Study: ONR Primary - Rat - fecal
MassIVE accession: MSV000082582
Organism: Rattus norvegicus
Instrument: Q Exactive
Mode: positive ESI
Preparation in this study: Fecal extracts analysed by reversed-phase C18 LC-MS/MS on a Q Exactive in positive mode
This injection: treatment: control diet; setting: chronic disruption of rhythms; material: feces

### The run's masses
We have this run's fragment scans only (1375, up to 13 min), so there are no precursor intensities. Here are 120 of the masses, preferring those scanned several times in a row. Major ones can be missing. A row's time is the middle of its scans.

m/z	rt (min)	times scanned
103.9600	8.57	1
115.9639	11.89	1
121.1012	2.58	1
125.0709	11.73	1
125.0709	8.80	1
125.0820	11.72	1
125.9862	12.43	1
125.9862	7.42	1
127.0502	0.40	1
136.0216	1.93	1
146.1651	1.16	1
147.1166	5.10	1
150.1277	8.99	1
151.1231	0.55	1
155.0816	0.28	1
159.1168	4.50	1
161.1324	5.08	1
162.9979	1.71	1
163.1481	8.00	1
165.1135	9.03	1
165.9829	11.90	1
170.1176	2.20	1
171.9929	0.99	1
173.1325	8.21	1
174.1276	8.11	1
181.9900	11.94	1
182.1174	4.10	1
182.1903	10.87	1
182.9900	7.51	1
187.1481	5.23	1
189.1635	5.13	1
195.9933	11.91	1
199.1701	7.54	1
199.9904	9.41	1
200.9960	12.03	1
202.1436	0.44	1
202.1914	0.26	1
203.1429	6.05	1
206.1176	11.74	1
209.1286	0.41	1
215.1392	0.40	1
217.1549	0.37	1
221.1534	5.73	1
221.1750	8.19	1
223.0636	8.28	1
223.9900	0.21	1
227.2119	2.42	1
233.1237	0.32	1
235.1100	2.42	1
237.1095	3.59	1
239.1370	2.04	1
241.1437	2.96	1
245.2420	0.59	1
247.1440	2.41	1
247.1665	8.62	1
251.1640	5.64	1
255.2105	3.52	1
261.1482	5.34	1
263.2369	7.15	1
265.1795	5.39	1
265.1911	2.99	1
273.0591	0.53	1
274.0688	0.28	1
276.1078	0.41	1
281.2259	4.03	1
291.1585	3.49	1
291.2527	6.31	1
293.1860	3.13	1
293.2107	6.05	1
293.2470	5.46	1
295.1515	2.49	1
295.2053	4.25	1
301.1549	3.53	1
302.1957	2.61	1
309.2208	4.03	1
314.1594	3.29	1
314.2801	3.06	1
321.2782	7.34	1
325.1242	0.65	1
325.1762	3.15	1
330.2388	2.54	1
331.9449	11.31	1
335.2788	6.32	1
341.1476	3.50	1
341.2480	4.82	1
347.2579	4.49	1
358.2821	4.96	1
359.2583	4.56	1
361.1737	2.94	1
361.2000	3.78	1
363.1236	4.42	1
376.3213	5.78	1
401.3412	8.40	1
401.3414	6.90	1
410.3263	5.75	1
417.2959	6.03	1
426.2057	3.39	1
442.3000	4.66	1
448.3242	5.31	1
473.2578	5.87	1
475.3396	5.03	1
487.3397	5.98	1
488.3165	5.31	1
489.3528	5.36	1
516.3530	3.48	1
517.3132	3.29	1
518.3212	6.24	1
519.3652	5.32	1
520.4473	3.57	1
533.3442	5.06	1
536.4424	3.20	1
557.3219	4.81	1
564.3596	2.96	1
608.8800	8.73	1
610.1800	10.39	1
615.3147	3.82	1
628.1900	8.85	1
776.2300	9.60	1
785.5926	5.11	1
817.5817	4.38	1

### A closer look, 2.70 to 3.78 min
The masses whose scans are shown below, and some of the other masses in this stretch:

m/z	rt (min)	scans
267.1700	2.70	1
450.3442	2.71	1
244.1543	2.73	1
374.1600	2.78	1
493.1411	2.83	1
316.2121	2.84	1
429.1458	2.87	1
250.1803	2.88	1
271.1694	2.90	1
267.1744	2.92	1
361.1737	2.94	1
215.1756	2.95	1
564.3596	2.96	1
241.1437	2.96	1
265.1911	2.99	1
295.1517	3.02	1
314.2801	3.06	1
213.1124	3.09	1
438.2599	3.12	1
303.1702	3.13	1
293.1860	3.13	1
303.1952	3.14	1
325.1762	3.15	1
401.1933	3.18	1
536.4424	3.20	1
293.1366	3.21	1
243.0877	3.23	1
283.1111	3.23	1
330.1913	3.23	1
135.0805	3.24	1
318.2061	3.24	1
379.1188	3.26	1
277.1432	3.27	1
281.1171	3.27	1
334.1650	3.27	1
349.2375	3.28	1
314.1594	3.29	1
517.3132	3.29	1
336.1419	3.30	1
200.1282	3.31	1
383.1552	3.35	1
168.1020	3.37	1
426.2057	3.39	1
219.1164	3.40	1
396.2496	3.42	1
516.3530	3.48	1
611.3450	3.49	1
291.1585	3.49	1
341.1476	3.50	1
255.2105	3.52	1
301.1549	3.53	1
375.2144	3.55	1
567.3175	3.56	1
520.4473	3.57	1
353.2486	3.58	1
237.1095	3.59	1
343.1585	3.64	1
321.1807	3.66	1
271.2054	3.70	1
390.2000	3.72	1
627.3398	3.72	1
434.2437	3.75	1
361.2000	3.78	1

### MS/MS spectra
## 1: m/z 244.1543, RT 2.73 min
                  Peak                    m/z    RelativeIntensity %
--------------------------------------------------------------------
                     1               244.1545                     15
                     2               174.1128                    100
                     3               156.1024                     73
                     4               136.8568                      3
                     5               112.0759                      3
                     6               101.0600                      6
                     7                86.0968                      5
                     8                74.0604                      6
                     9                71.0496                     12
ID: Composition C12H22NO4+; not identified further. Estimated probability 0.99.

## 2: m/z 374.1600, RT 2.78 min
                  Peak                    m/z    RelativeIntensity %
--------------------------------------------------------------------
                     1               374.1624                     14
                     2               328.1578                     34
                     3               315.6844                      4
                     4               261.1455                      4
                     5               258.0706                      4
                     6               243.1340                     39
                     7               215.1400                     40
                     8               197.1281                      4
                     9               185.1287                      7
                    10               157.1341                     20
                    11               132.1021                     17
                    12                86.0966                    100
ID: By mass alone: 157.1341 C8H17N2O+, 132.1021 C6H14NO2+, 86.0966 C5H12N+. Often a marker: 86.0966 (leucine or isoleucine immonium); isomers are possible. Candidate ion formulas, none certain: C18H26ClN3NaO2+, score 0.11. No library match.

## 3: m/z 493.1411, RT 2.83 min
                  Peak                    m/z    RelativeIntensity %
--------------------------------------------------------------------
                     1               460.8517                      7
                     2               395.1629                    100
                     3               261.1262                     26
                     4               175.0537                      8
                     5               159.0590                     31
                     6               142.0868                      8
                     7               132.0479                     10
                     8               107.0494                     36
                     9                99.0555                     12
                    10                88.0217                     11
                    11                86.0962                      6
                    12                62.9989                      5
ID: C19H30N2O9PS+; most likely C19H29N2O9PS as [M+H]+. No structure assigned. Estimated probability 0.88.
Structure candidates for C19H29N2O9PS [M+H]+, most likely first: CC(C)(COP(=O)(O)O)C(O)C(=O)NCCC(=O)NCCSC(=O)Cc1ccc(O)cc1 (in silico) 0.19; other 0.81

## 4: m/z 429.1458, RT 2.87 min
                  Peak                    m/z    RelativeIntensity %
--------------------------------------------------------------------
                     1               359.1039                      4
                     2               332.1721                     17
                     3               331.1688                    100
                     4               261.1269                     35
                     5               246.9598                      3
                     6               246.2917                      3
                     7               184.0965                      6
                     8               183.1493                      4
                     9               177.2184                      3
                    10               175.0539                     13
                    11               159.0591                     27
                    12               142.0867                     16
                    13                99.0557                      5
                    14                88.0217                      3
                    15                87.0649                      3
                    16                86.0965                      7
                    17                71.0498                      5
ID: C15H30N2O8PS+; most likely C15H29N2O8PS as [M+H]+. No structure assigned. Estimated probability 0.92. Likely class: Carboxylic acids and derivatives.
Structure candidates for C15H29N2O8PS [M+H]+, most likely first: butanoyl-4'-phosphopantetheine, CCCC(=O)SCCNC(=O)CCNC(=O)C(O)C(C)(C)COP(=O)(O)O 0.48; other 0.52

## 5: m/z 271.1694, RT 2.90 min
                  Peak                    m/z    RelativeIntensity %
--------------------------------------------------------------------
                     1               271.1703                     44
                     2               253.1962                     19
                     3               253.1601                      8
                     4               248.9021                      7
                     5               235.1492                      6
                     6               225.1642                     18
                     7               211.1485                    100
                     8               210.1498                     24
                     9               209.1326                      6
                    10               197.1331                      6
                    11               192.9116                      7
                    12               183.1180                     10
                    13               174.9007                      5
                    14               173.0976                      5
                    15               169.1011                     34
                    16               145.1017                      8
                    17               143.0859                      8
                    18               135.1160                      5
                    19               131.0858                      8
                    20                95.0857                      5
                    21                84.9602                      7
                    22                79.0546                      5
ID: Composition C18H23O2+; not identified further. Estimated probability 0.97.
Structure candidates for C18H22O2 [M+H]+, most likely first: Tanzawaic acid A, Cc1ccc2c(c1C=CC=CC(=O)O)C(C)CC(C)C2 0.21; other 0.79

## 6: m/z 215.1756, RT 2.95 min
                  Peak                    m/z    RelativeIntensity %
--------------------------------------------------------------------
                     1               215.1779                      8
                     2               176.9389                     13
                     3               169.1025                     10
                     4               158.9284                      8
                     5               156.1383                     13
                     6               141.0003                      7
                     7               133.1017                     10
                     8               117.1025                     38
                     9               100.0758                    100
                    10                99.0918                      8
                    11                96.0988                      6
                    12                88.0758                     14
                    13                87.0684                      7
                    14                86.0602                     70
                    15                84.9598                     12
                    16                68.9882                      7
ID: C11H23N2O2+; most likely C11H22N2O2 as [M+H]+. No structure assigned. Estimated probability 0.87. Likely class: Carboxylic acids and derivatives.
Structure candidates for C11H22N2O2 [M+H]+, most likely first: N-[4-(methylamino)-4-oxobutyl]hexanamide, CCCCCC(=O)NCCCC(=O)NC 0.29; CCCCCC(=O)NCCCNC(C)=O (in silico) 0.04; other 0.67

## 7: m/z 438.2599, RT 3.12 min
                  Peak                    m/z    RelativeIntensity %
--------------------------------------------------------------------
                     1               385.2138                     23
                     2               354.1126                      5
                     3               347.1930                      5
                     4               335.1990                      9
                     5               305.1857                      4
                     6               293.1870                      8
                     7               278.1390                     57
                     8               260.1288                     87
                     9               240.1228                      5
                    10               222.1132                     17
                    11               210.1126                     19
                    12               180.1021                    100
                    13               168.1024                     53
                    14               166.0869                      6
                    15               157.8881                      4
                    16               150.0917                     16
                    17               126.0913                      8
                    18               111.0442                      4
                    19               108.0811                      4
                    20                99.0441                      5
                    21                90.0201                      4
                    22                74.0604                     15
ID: Tentative composition C22H36N3O6+. Estimated probability 0.70.

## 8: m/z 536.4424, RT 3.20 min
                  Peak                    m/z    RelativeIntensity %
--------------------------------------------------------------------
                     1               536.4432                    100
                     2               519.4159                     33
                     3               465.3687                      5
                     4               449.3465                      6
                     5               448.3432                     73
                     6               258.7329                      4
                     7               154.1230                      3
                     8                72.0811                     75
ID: Composition C31H58N3O4+; not identified further. Estimated probability 1.00. Likely class: Steroids and steroid derivatives.

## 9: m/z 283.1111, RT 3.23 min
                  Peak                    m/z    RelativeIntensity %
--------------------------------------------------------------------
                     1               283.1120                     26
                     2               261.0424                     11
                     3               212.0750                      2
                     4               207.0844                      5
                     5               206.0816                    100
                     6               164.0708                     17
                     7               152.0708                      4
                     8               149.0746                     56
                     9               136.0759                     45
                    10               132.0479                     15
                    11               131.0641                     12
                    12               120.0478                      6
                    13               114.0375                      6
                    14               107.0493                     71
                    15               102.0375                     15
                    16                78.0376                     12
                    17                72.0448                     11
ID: C13H19N2O3S+; most likely C13H18N2O3S as [M+H]+. No structure assigned. Estimated probability 1.00.
Structure candidates for C13H18N2O3S [M+H]+, most likely first: O=C(CCN=C(O)Cc1ccc(O)cc1)NCCS (in silico) 0.12; other 0.88

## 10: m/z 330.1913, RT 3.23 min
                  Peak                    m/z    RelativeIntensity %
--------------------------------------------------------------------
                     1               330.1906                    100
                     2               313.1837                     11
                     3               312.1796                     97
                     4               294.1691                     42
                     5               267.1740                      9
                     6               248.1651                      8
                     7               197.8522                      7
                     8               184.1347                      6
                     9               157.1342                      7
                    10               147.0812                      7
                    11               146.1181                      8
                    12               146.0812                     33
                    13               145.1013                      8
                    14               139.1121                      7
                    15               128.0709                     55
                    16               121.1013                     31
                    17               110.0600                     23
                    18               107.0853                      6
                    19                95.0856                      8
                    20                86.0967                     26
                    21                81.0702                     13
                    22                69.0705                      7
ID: Tentative composition C16H28NO6+. This ion alone may not settle the call. Estimated probability 0.59.

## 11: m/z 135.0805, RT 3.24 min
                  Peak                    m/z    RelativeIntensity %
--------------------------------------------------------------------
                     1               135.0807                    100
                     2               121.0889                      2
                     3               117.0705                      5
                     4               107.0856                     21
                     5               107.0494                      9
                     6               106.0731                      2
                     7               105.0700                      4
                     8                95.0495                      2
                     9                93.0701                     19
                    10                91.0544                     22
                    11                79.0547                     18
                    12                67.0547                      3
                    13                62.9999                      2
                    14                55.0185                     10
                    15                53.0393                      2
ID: Composition C9H11O+; not identified further. Estimated probability 1.00.

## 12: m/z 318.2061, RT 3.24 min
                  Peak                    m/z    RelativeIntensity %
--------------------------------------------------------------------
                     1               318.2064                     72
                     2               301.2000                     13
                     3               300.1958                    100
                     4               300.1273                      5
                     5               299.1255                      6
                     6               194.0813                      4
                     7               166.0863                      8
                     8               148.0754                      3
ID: Composition C19H28NO3+; not identified further. Estimated probability 1.00.

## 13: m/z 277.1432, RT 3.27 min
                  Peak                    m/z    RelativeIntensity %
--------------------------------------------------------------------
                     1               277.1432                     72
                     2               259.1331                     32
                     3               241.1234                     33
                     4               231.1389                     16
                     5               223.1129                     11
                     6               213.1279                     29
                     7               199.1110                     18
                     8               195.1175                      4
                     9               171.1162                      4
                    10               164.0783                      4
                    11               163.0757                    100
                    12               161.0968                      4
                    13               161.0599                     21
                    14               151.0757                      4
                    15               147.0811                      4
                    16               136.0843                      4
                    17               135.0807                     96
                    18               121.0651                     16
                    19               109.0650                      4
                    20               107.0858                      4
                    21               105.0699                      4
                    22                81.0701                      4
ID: Composition C16H21O4+; not identified further. Estimated probability 0.99.

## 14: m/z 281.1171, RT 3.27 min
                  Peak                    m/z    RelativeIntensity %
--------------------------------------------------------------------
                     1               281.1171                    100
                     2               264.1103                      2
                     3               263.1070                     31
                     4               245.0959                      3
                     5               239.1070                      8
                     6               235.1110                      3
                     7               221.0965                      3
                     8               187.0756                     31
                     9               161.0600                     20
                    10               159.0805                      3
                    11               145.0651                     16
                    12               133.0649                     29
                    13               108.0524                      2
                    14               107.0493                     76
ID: Composition C18H17O3+; not identified further. Estimated probability 1.00.

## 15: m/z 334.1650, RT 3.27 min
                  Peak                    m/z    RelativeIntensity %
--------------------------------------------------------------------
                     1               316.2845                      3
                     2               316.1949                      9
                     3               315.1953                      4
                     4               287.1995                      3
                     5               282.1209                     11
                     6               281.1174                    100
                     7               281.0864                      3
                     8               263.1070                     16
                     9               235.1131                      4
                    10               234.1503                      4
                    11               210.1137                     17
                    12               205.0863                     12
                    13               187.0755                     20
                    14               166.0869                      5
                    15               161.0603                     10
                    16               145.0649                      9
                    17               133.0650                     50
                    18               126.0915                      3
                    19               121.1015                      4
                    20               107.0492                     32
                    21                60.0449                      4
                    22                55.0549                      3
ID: C18H24NO5+; most likely C18H20O5 as [M+NH4]+. No structure assigned. Estimated probability 0.96.

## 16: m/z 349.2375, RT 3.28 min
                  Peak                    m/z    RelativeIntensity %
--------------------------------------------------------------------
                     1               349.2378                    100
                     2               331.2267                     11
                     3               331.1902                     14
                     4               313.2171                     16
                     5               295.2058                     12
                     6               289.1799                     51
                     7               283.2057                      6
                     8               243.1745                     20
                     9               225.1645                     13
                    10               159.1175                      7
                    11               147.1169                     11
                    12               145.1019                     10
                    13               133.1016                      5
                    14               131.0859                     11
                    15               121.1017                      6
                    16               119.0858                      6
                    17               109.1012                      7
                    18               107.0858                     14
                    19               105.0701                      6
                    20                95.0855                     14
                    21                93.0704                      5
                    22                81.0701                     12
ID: Composition C21H33O4+; not identified further. Estimated probability 1.00.

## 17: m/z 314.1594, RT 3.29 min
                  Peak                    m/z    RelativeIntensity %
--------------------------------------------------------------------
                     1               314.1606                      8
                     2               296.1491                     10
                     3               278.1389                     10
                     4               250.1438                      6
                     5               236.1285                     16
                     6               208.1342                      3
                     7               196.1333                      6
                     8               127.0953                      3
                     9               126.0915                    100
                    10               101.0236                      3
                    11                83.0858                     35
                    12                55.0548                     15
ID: Composition C15H24NO6+; not identified further. Estimated probability 0.97. Likely class: Carboxylic acids and derivatives.

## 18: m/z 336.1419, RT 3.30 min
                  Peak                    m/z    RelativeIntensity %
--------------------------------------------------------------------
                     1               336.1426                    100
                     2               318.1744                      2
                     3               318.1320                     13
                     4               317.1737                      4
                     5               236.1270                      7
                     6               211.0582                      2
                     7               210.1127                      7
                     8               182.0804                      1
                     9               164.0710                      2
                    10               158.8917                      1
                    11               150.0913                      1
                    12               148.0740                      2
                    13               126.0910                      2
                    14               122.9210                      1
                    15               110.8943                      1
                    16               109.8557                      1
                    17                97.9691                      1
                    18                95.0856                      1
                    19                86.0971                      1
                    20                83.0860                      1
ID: C15H23NNaO6+; most likely C15H23NO6 as [M+Na]+. No structure assigned. Estimated probability 0.91.

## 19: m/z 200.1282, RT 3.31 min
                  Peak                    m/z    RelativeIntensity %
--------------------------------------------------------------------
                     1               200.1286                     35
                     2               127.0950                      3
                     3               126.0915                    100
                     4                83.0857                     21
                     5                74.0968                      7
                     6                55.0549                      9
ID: Composition C10H18NO3+; not identified further. Estimated probability 1.00.

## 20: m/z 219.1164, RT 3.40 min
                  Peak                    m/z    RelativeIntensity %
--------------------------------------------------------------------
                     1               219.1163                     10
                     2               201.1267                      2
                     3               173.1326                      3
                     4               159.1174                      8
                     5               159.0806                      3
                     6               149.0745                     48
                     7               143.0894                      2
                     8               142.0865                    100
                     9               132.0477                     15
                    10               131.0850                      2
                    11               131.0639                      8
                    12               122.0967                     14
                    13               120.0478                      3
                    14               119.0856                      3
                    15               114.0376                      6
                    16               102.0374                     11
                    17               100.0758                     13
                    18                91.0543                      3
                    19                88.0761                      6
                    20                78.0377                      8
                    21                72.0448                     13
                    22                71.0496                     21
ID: C9H19N2O2S+; most likely C9H18N2O2S as [M+H]+. No structure assigned. Estimated probability 0.96. Likely class: Carboxylic acids and derivatives.
Structure candidates for C9H18N2O2S [M+H]+, most likely first: CC(C)C(=O)NCCC(=O)NCCS (in silico) 0.16; N-[3-oxo-3-(2-sulfanylethylamino)propyl]butanamide, CCCC(=O)NCCC(=O)NCCS 0.08; other 0.76

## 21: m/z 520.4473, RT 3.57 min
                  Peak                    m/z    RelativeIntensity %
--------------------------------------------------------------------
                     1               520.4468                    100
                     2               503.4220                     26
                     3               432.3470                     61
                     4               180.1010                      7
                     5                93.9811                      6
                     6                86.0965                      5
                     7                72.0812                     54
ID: C31H58N3O3+; most likely C31H57N3O3 as [M+H]+. No structure assigned. Estimated probability 0.97. Likely class: Steroids and steroid derivatives.
Structure candidates for C31H57N3O3 [M+H]+, most likely first: CC(CCC(=O)NCCCNCCCCN)C1CCC2C3CC(O)C4CC(O)CCC4(C)C3CCC12C (in silico) 0.13; CC(CCC(=O)NCCCCNCCCN)C1CCC2C3CCC4CC(O)CCC4(C)C3CC(O)C12C (in silico) 0.06; CC(CCC(=O)NCCCNCCCCN)C1CCC2C3C(O)CC4CC(O)CCC4(C)C3CCC12C (in silico) 0.03; other 0.78

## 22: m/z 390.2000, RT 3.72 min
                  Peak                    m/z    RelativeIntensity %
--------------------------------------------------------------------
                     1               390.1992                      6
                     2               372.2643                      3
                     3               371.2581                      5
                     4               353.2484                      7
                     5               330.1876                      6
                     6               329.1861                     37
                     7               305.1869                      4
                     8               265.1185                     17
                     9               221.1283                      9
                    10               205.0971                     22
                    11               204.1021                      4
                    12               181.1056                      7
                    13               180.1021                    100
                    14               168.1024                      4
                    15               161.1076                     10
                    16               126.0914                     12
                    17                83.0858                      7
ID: By mass alone: 161.1076 C10H13N2+, 126.0914 C7H12NO+, 83.0858 C6H11+. No confident formula. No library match.

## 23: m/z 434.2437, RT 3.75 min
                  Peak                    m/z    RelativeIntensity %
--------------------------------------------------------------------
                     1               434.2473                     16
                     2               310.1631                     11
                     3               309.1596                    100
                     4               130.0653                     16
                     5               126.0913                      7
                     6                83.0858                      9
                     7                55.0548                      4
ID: Level 4: C26H31N3O3 | [M+H]+.

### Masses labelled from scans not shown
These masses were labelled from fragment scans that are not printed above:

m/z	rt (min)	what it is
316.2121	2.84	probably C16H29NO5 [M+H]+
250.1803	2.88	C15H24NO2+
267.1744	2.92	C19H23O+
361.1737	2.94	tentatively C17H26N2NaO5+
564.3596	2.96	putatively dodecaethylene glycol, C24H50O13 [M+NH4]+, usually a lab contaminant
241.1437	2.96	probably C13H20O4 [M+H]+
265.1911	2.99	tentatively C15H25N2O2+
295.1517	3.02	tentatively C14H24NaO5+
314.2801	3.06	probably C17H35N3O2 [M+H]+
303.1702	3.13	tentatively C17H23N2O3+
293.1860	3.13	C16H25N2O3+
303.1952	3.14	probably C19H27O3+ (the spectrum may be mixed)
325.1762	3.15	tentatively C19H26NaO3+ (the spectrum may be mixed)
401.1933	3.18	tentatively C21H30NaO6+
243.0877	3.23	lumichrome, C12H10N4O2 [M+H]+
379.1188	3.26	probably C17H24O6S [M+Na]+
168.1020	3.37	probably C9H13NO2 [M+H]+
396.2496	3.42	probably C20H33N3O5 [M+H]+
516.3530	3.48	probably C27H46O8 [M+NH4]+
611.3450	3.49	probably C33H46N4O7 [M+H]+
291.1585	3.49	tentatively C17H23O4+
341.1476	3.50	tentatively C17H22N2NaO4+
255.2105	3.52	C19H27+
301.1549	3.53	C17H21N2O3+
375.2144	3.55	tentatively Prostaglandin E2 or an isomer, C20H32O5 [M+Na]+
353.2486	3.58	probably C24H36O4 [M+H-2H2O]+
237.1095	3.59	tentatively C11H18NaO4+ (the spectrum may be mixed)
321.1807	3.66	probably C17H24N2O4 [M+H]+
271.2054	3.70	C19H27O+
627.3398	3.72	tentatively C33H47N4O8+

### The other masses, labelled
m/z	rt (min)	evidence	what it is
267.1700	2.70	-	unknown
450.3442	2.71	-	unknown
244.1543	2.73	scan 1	C12H22NO4+
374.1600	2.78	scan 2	unknown
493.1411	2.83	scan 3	probably C19H29N2O9PS [M+H]+
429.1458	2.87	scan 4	probably C15H29N2O8PS [M+H]+
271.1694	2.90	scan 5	C18H23O2+
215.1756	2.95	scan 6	probably C11H22N2O2 [M+H]+
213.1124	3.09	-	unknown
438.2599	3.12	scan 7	tentatively C22H36N3O6+
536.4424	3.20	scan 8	C31H58N3O4+
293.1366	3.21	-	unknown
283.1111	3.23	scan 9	probably C13H18N2O3S [M+H]+
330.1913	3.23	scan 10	tentatively C16H28NO6+
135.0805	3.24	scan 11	C9H11O+
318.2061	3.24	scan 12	C19H28NO3+
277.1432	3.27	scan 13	C16H21O4+
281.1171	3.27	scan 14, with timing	probably [M+H-2H2O]+ of the molecule that gives 334.1650 (C18H20O5)
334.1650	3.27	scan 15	probably C18H20O5 [M+NH4]+
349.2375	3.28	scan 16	C21H33O4+
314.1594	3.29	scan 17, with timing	probably [M+H]+ of the molecule that gives 336.1419 (C15H23NO6)
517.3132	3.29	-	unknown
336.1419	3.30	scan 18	probably C15H23NO6 [M+Na]+
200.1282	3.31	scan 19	C10H18NO3+
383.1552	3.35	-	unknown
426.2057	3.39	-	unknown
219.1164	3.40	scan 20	probably C9H18N2O2S [M+H]+
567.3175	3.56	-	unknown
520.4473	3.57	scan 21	probably C31H57N3O3 [M+H]+
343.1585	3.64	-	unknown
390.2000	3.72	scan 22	unknown
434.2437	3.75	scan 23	probably C26H31N3O3 [M+H]+
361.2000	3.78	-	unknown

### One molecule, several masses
- At 3.27 min, 2 masses probably come from one molecule, C18H20O5: 334.1650 [M+NH4]+ and 281.1171 [M+H-2H2O]+.
- At 3.30 min, 2 masses probably come from one molecule, C15H23NO6: 336.1419 [M+Na]+ and 314.1594 [M+H]+.